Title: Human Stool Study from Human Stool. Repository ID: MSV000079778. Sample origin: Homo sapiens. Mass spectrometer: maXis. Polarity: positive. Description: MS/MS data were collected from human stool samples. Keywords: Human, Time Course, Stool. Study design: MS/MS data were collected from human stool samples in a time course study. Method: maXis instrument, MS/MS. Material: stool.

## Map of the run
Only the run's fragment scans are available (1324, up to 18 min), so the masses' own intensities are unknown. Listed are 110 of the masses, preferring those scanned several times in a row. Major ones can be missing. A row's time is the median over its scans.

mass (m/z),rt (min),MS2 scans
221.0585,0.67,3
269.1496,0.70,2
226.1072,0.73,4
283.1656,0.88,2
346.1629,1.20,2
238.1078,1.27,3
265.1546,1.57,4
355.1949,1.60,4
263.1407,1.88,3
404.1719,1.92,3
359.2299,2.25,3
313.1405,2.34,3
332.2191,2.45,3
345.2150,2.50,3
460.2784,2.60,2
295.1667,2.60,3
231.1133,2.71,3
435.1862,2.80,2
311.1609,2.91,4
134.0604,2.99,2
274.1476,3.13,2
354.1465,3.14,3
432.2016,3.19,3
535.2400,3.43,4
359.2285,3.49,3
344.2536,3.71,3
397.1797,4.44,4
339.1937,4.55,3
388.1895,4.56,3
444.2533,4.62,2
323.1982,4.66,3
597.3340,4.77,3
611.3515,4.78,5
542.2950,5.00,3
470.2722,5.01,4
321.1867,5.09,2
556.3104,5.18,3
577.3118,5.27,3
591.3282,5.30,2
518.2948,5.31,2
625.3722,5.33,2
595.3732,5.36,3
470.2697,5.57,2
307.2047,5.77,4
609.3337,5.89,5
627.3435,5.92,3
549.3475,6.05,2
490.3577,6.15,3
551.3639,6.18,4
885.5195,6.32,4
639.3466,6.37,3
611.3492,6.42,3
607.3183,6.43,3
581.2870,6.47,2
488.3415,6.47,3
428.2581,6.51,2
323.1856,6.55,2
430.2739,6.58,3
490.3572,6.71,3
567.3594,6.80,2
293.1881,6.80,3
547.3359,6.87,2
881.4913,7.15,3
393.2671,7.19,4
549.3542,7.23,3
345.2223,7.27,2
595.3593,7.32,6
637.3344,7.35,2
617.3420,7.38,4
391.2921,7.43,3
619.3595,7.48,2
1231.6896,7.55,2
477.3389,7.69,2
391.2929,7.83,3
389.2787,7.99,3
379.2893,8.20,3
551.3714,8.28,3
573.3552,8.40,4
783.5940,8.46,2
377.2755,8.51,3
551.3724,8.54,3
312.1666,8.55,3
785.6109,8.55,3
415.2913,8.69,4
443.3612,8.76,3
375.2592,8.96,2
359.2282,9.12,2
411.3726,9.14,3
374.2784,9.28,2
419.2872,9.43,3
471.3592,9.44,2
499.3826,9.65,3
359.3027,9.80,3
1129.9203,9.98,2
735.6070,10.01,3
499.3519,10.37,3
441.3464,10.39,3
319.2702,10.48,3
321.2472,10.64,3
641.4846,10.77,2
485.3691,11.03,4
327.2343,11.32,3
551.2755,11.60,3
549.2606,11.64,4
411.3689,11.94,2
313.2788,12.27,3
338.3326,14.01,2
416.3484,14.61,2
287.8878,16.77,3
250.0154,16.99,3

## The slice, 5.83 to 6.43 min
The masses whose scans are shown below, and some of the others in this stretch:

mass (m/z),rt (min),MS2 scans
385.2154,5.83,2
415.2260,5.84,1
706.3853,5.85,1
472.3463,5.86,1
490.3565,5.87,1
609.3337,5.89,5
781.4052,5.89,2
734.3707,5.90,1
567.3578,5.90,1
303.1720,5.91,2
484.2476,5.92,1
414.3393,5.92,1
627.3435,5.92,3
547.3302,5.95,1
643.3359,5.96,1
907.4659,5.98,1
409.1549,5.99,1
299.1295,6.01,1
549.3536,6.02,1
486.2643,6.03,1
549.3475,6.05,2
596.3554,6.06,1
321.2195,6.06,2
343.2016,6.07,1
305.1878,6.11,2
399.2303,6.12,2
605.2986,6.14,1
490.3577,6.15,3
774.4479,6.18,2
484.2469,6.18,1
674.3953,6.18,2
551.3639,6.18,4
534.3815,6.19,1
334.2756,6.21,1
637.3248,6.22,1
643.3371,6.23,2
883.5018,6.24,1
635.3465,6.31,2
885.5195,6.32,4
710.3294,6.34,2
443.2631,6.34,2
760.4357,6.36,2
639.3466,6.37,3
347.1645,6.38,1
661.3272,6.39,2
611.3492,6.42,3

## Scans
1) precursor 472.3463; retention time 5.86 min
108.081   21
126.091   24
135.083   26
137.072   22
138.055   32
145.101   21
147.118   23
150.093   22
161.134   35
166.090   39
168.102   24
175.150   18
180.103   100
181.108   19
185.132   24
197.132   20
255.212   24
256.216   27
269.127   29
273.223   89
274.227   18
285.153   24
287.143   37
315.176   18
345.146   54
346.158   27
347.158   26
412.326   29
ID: Tentative composition C29H46NO4+. This scan alone may not settle the call.
Ranked candidates for C29H45NO4 [M+H]+:
CC(=O)OC1CCC2(C)C(=CCC3C2CCC2(C)C3CCC2C(C)(O)C2CC(C(C)C)=NO2)C1, p=0.11
other, p=0.89
Peak formulas, by exact mass:
108.081 C7H10N+
126.091 C7H12NO+
138.055 C7H8NO2+
145.101 C11H13+
147.118 C11H15+
150.093 C9H12NO+
161.134 C12H17+
168.102 C9H14NO2+
175.150 C13H19+
185.132 C14H17+
197.132 C15H17+
255.212 C19H27+
273.223 C19H29O+
412.326 C27H42NO2+

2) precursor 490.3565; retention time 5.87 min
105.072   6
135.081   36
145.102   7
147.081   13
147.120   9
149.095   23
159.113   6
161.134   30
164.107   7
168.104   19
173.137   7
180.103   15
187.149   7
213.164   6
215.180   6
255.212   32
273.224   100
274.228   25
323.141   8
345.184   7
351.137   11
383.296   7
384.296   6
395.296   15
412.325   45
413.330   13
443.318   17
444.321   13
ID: Ion C29H48NO5+, likely [M+H]+ of C29H47NO5; structure open. Likely class: Steroids and steroid derivatives.
Ranked candidates for C29H47NO5 [M+H]+:
CC(=O)OC1CC(CO)CNC12OC1CC3C4CCC5CC(O)CCC5(C)C4CCC3(C)C1C2C (in silico), p=0.10
other, p=0.90
Peak formulas, by exact mass:
105.072 C8H9+
135.081 C9H11O+
145.102 C11H13+
147.081 C10H11O+
149.095 C10H13O+
161.134 C12H17+
164.107 C10H14NO+
187.149 C14H19+
213.164 C16H21+
215.180 C16H23+
255.212 C19H27+
273.224 C19H29O+
383.296 C26H39O2+
395.296 C27H39O2+
412.325 C27H42NO2+
443.318 C28H43O4+

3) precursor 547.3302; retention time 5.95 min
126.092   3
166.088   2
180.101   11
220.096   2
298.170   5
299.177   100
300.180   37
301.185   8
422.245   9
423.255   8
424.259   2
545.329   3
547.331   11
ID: Ion C32H43N4O4+, likely [M+H]+ of C32H42N4O4; structure open.
Peak formulas, by exact mass:
423.255 C27H35O4+

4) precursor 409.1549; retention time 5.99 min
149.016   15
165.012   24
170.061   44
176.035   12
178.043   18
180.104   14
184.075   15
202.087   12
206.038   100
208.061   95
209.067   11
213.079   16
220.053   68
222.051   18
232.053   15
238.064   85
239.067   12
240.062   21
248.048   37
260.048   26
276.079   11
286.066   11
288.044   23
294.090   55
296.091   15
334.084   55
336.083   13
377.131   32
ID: [M+H]+ of C20H25ClN2O5. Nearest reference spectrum amlodipine, CCOC(=O)C1=C(COCCN)NC(C)=C(C(=O)OC)C1c1ccccc1Cl; the fit is partial, so an isomer is as likely. Could also be CCOC(=O)C1=C(COCCN)N=C(C)C(C(=O)OC)C1c1ccccc1Cl.
Peak formulas, by exact mass:
149.016 C9H6Cl+
165.012 C9H6ClO+
170.061 C11H8NO+
176.035 C9H6NO3+
178.043 C10H9ClN+
202.087 C12H12NO2+
206.038 C11H9ClNO+
208.061 C10H10NO4+
220.053 C12H11ClNO+
222.051 C8H13ClNO4+
232.053 C13H11ClNO+
238.064 C12H13ClNO2+
240.062 C8H15ClNO5+
248.048 C13H11ClNO2+
260.048 C14H11ClNO2+
294.090 C15H17ClNO3+
334.084 C17H17ClNO4+

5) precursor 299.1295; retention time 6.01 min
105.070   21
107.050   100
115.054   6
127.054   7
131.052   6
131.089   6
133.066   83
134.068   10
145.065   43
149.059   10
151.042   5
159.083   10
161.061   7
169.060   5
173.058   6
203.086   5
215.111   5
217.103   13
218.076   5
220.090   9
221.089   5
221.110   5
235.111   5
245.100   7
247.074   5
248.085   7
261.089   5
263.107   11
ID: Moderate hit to Enterolactone, O=C1OCC(Cc2cccc(O)c2)C1Cc1cccc(O)c1; C18H18O4 as [M+H]+. The formula is firmer than the structure.
Peak formulas, by exact mass:
105.070 C8H9+
107.050 C7H7O+
133.066 C9H9O+
145.065 C10H9O+
149.059 C9H9O2+
161.061 C10H9O2+
217.103 C17H13+
235.111 C17H15O+
263.107 C18H15O2+

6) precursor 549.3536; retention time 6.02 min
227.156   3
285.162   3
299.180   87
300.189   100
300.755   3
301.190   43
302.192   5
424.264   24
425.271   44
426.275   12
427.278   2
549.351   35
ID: Formula candidates: C30H49N2O7+ 0.08. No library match.

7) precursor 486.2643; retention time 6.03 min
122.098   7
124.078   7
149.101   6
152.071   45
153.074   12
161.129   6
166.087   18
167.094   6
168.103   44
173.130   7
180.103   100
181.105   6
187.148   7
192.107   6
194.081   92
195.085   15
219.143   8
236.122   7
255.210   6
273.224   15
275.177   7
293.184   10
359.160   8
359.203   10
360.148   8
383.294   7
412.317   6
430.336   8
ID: Tentative composition C26H36N3O6+. This scan alone may not settle the call.
Peak formulas, by exact mass:
122.098 C8H12N+
152.071 C8H10NO2+
161.129 C7H17N2O2+
166.087 C9H12NO2+
168.103 C9H14NO2+
173.130 C8H17N2O2+
187.148 C14H19+
194.081 C10H12NO3+
236.122 C8H18N3O5+
273.224 C19H29O+
293.184 C16H25N2O3+
359.160 C19H23N2O5+
359.203 C25H27O2+
360.148 C19H22NO6+

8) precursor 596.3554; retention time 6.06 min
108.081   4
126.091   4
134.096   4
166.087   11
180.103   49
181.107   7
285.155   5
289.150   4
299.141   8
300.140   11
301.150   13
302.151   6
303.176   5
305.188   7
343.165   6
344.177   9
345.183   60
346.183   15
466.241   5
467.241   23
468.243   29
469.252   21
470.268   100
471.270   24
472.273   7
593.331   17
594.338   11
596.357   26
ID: Formula candidates: C35H50NO7+ 0.08. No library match.

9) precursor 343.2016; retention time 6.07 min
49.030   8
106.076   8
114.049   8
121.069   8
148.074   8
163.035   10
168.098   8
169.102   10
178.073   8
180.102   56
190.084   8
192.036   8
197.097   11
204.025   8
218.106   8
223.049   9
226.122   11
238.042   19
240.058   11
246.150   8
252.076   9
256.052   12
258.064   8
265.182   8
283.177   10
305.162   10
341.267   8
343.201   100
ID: Tentative composition C18H28N2NaO3+. Another ion of the same compound would help confirm this.

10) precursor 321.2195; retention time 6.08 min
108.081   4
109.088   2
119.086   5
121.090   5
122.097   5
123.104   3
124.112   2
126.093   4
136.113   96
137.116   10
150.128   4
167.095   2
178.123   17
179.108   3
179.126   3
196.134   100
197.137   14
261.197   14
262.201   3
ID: Tentative composition C18H29N2O3+.
Peak formulas, by exact mass:
119.086 C9H11+
122.097 C8H12N+
126.093 C7H12NO+
136.113 C9H14N+
178.123 C11H16NO+
196.134 C11H18NO2+
261.197 C16H25N2O+

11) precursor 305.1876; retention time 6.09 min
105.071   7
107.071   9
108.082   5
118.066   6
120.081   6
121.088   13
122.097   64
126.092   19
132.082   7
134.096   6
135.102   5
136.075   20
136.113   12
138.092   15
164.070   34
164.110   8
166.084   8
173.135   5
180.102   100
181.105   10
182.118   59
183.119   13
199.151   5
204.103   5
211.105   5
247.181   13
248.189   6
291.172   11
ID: By mass alone: 136.113 C9H14N+, 122.097 C8H12N+, 108.082 C7H10N+. Formula candidates: C17H25N2O3+ 0.11. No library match.

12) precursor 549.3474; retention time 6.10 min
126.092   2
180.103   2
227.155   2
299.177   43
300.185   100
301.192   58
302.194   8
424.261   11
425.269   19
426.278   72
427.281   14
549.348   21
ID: Ion C32H45N4O4+, likely [M+H]+ of C32H44N4O4; structure open. This scan alone may not settle the call.
Peak formulas, by exact mass:
301.192 C18H25N2O2+
425.269 C27H37O4+
549.348 precursor

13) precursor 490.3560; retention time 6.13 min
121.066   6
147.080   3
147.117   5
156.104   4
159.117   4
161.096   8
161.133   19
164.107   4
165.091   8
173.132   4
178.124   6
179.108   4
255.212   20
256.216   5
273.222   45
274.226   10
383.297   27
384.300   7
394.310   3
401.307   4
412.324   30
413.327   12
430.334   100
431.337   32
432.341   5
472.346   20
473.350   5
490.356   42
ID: Tentative composition C29H48NO5+. This scan alone may not settle the call.
Peak formulas, by exact mass:
121.066 C8H9O+
147.117 C11H15+
161.096 C11H13O+
161.133 C12H17+
164.107 C10H14NO+
165.091 C10H13O2+
173.132 C13H17+
178.124 C11H16NO+
255.212 C19H27+
273.222 C19H29O+
383.297 C26H39O2+
401.307 C26H41O3+
412.324 C27H42NO2+
430.334 C27H44NO3+
472.346 C29H46NO4+
490.356 precursor

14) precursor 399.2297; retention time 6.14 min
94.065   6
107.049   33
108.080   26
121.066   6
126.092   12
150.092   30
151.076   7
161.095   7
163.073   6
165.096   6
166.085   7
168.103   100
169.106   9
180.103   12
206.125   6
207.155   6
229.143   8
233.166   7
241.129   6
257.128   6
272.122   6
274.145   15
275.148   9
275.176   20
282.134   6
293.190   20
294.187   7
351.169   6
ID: Ion C23H31N2O4+, likely [M+H]+ of C23H30N2O4; structure open.
Peak formulas, by exact mass:
94.065 C6H8N+
107.049 C7H7O+
108.080 C7H10N+
121.066 C8H9O+
126.092 C7H12NO+
150.092 C9H12NO+
151.076 C9H11O2+
161.095 C11H13O+
163.073 C5H11N2O4+
166.085 C9H12NO2+
168.103 C9H14NO2+
229.143 C12H21O4+
233.166 C14H21N2O+
257.128 C15H17N2O2+
274.145 C16H20NO3+
293.190 C21H25O+
294.187 C20H24NO+
351.169 C21H23N2O3+

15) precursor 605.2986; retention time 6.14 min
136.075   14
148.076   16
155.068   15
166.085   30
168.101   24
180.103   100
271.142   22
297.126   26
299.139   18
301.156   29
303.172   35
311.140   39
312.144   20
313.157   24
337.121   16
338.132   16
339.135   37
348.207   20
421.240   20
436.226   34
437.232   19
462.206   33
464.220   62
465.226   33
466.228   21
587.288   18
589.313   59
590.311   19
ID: Tentative composition C33H41N4O7+. Another ion of the same compound would help confirm this.
Peak formulas, by exact mass:
136.075 C8H10NO+
148.076 C9H10NO+
155.068 C3H11N2O5+
166.085 C9H12NO2+
168.101 C9H14NO2+
299.139 C17H19N2O3+
312.144 C15H22NO6+
348.207 C22H26N3O+
465.226 C28H33O6+
466.228 C27H32NO6+
587.288 C33H39N4O6+

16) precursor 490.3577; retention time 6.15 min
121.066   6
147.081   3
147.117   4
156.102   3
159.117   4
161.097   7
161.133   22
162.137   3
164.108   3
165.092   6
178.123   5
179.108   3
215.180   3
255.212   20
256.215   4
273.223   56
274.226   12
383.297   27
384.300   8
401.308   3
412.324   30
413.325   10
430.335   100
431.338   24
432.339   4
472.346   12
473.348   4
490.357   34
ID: Tentative composition C29H48NO5+. This scan alone may not settle the call.
Peak formulas, by exact mass:
121.066 C8H9O+
161.097 C11H13O+
161.133 C12H17+
165.092 C10H13O2+
178.123 C11H16NO+
255.212 C19H27+
273.223 C19H29O+
383.297 C26H39O2+
412.324 C27H42NO2+
430.335 C27H44NO3+
472.346 C29H46NO4+
490.357 precursor

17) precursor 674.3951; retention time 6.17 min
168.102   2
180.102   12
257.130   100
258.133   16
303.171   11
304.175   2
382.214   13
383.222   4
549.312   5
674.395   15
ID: Ion C38H52N5O6+, likely [M+H]+ of C38H51N5O6; structure open.

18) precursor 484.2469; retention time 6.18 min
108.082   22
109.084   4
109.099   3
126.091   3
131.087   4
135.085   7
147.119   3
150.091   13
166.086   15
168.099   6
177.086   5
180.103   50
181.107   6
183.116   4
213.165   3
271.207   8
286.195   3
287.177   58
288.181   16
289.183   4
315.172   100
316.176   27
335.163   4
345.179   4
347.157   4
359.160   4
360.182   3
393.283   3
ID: Ion C26H34N3O6+, likely [M+H]+ of C26H33N3O6; structure open.
Peak formulas, by exact mass:
108.082 C7H10N+
150.091 C9H12NO+
166.086 C9H12NO2+
168.099 C4H14N3O4+
177.086 C6H13N2O4+
271.207 C19H27O+

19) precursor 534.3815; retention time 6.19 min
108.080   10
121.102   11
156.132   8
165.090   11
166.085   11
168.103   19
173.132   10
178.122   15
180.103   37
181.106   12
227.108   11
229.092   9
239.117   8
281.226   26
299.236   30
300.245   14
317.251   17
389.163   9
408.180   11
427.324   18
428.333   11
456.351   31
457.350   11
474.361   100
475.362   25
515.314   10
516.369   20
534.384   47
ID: Tentative composition C31H52NO6+.
Peak formulas, by exact mass:
108.080 C7H10N+
121.102 C9H13+
165.090 C10H13O2+
166.085 C9H12NO2+
168.103 C9H14NO2+
173.132 C13H17+
178.122 C11H16NO+
227.108 C15H15O2+
281.226 C21H29+
299.236 C21H31O+
317.251 C21H33O2+
427.324 C28H43O3+
428.333 C24H46NO5+
456.351 C29H46NO3+
457.350 C26H49O6+
474.361 C29H48NO4+
516.369 C31H50NO5+
534.384 precursor

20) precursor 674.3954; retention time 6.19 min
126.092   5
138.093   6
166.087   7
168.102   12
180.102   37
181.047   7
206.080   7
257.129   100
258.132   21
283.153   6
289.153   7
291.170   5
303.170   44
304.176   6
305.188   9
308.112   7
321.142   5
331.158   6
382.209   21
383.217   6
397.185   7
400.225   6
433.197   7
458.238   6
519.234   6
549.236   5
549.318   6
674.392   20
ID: Tentative composition C38H52N5O6+.
Peak formulas, by exact mass:
126.092 C7H12NO+
138.093 C8H12NO+
166.087 C9H12NO2+
168.102 C9H14NO2+
181.047 C4H9N2O6+
206.080 C11H12NO3+
397.185 C21H25N4O4+
433.197 C27H29O5+
674.392 precursor

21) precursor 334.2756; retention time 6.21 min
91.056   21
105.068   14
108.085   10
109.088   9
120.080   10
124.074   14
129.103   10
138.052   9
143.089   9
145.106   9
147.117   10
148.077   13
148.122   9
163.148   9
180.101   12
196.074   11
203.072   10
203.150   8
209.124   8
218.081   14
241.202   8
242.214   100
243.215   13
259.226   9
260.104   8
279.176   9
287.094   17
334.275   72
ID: Ion C21H36NO2+, likely [M+H]+ of C21H35NO2; structure open. This scan alone may not settle the call.
Peak formulas, by exact mass:
120.080 C8H10N+
124.074 C7H10NO+
147.117 C11H15+
148.077 C9H10NO+
163.148 C12H19+
242.214 C14H28NO2+
334.275 precursor

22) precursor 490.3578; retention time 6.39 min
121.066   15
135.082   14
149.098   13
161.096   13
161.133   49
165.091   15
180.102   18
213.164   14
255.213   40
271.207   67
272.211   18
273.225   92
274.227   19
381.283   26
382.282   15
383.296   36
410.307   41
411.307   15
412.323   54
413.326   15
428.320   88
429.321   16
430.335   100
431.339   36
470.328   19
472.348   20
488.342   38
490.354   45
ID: Ion C29H48NO5+, likely [M+H]+ of C29H47NO5; structure open. Likely class: Steroids and steroid derivatives.
Ranked candidates for C29H47NO5 [M+H]+:
CC(=O)OC1CC(CO)CNC12OC1CC3C4CCC5CC(O)CCC5(C)C4CCC3(C)C1C2C (in silico), p=0.10
CC(=O)OC1CCC2(C)C(CCC3C2CCC2(C)C3CC3OC4(NCC(CO)CC4O)C(C)C32)C1 (in silico), p=0.03
other, p=0.87
Peak formulas, by exact mass:
121.066 C8H9O+
135.082 C9H11O+
149.098 C10H13O+
161.096 C11H13O+
161.133 C12H17+
165.091 C10H13O2+
213.164 C16H21+
255.213 C19H27+
271.207 C19H27O+
273.225 C19H29O+
381.283 C26H37O2+
383.296 C26H39O2+
410.307 C27H40NO2+
411.307 C24H43O5+
412.323 C27H42NO2+
428.320 C27H42NO3+
430.335 C27H44NO3+
472.348 C29H46NO4+
490.354 precursor

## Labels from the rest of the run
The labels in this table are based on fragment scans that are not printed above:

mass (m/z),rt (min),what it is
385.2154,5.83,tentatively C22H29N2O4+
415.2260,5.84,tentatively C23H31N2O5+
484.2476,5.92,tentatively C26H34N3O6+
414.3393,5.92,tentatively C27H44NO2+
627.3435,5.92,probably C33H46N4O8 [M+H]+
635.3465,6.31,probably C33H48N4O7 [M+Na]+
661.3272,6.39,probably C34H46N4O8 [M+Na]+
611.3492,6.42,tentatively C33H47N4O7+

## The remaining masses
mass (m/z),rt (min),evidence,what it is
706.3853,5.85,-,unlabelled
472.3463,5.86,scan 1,tentatively C29H46NO4+
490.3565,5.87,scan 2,probably C29H47NO5 [M+H]+
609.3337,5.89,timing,probably [M+H-H2O]+ of the molecule that gives 627.3435 (C33H46N4O8)
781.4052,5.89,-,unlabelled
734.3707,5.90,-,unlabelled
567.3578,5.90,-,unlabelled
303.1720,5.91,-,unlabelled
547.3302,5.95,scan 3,probably C32H42N4O4 [M+H]+
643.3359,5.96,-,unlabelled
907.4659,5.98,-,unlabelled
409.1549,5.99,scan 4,"tentatively amlodipine or an isomer, C20H25ClN2O5 [M+H]+"
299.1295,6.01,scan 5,"tentatively Enterolactone or an isomer, C18H18O4 [M+H]+"
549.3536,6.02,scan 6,unlabelled
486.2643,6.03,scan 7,tentatively C26H36N3O6+
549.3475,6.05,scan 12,probably C32H44N4O4 [M+H]+
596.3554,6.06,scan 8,unlabelled
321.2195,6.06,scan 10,tentatively C18H29N2O3+
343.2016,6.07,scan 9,tentatively C18H28N2NaO3+
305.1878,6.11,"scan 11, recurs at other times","unlabelled (perhaps background, or a peak's tail)"
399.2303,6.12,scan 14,probably C23H30N2O4 [M+H]+
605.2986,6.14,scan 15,tentatively C33H41N4O7+
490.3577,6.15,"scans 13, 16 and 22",probably C29H47NO5 [M+H]+
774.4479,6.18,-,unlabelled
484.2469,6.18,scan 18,probably C26H33N3O6 [M+H]+
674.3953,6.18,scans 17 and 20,probably C38H51N5O6 [M+H]+
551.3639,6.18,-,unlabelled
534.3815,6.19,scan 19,tentatively C31H52NO6+
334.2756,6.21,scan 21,probably C21H35NO2 [M+H]+
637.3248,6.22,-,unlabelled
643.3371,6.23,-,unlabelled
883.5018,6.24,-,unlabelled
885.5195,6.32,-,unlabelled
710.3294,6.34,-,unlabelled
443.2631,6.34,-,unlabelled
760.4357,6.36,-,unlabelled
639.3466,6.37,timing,probably [M+H]+ of the molecule that gives 661.3272 (C34H46N4O8)
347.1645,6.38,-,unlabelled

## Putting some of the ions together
- At 5.92 min, 2 masses probably come from one molecule, C33H46N4O8: 627.3435 [M+H]+ and 609.3337 [M+H-H2O]+.
- At 6.39 min, 2 masses probably come from one molecule, C34H46N4O8: 661.3272 [M+Na]+ and 639.3466 [M+H]+.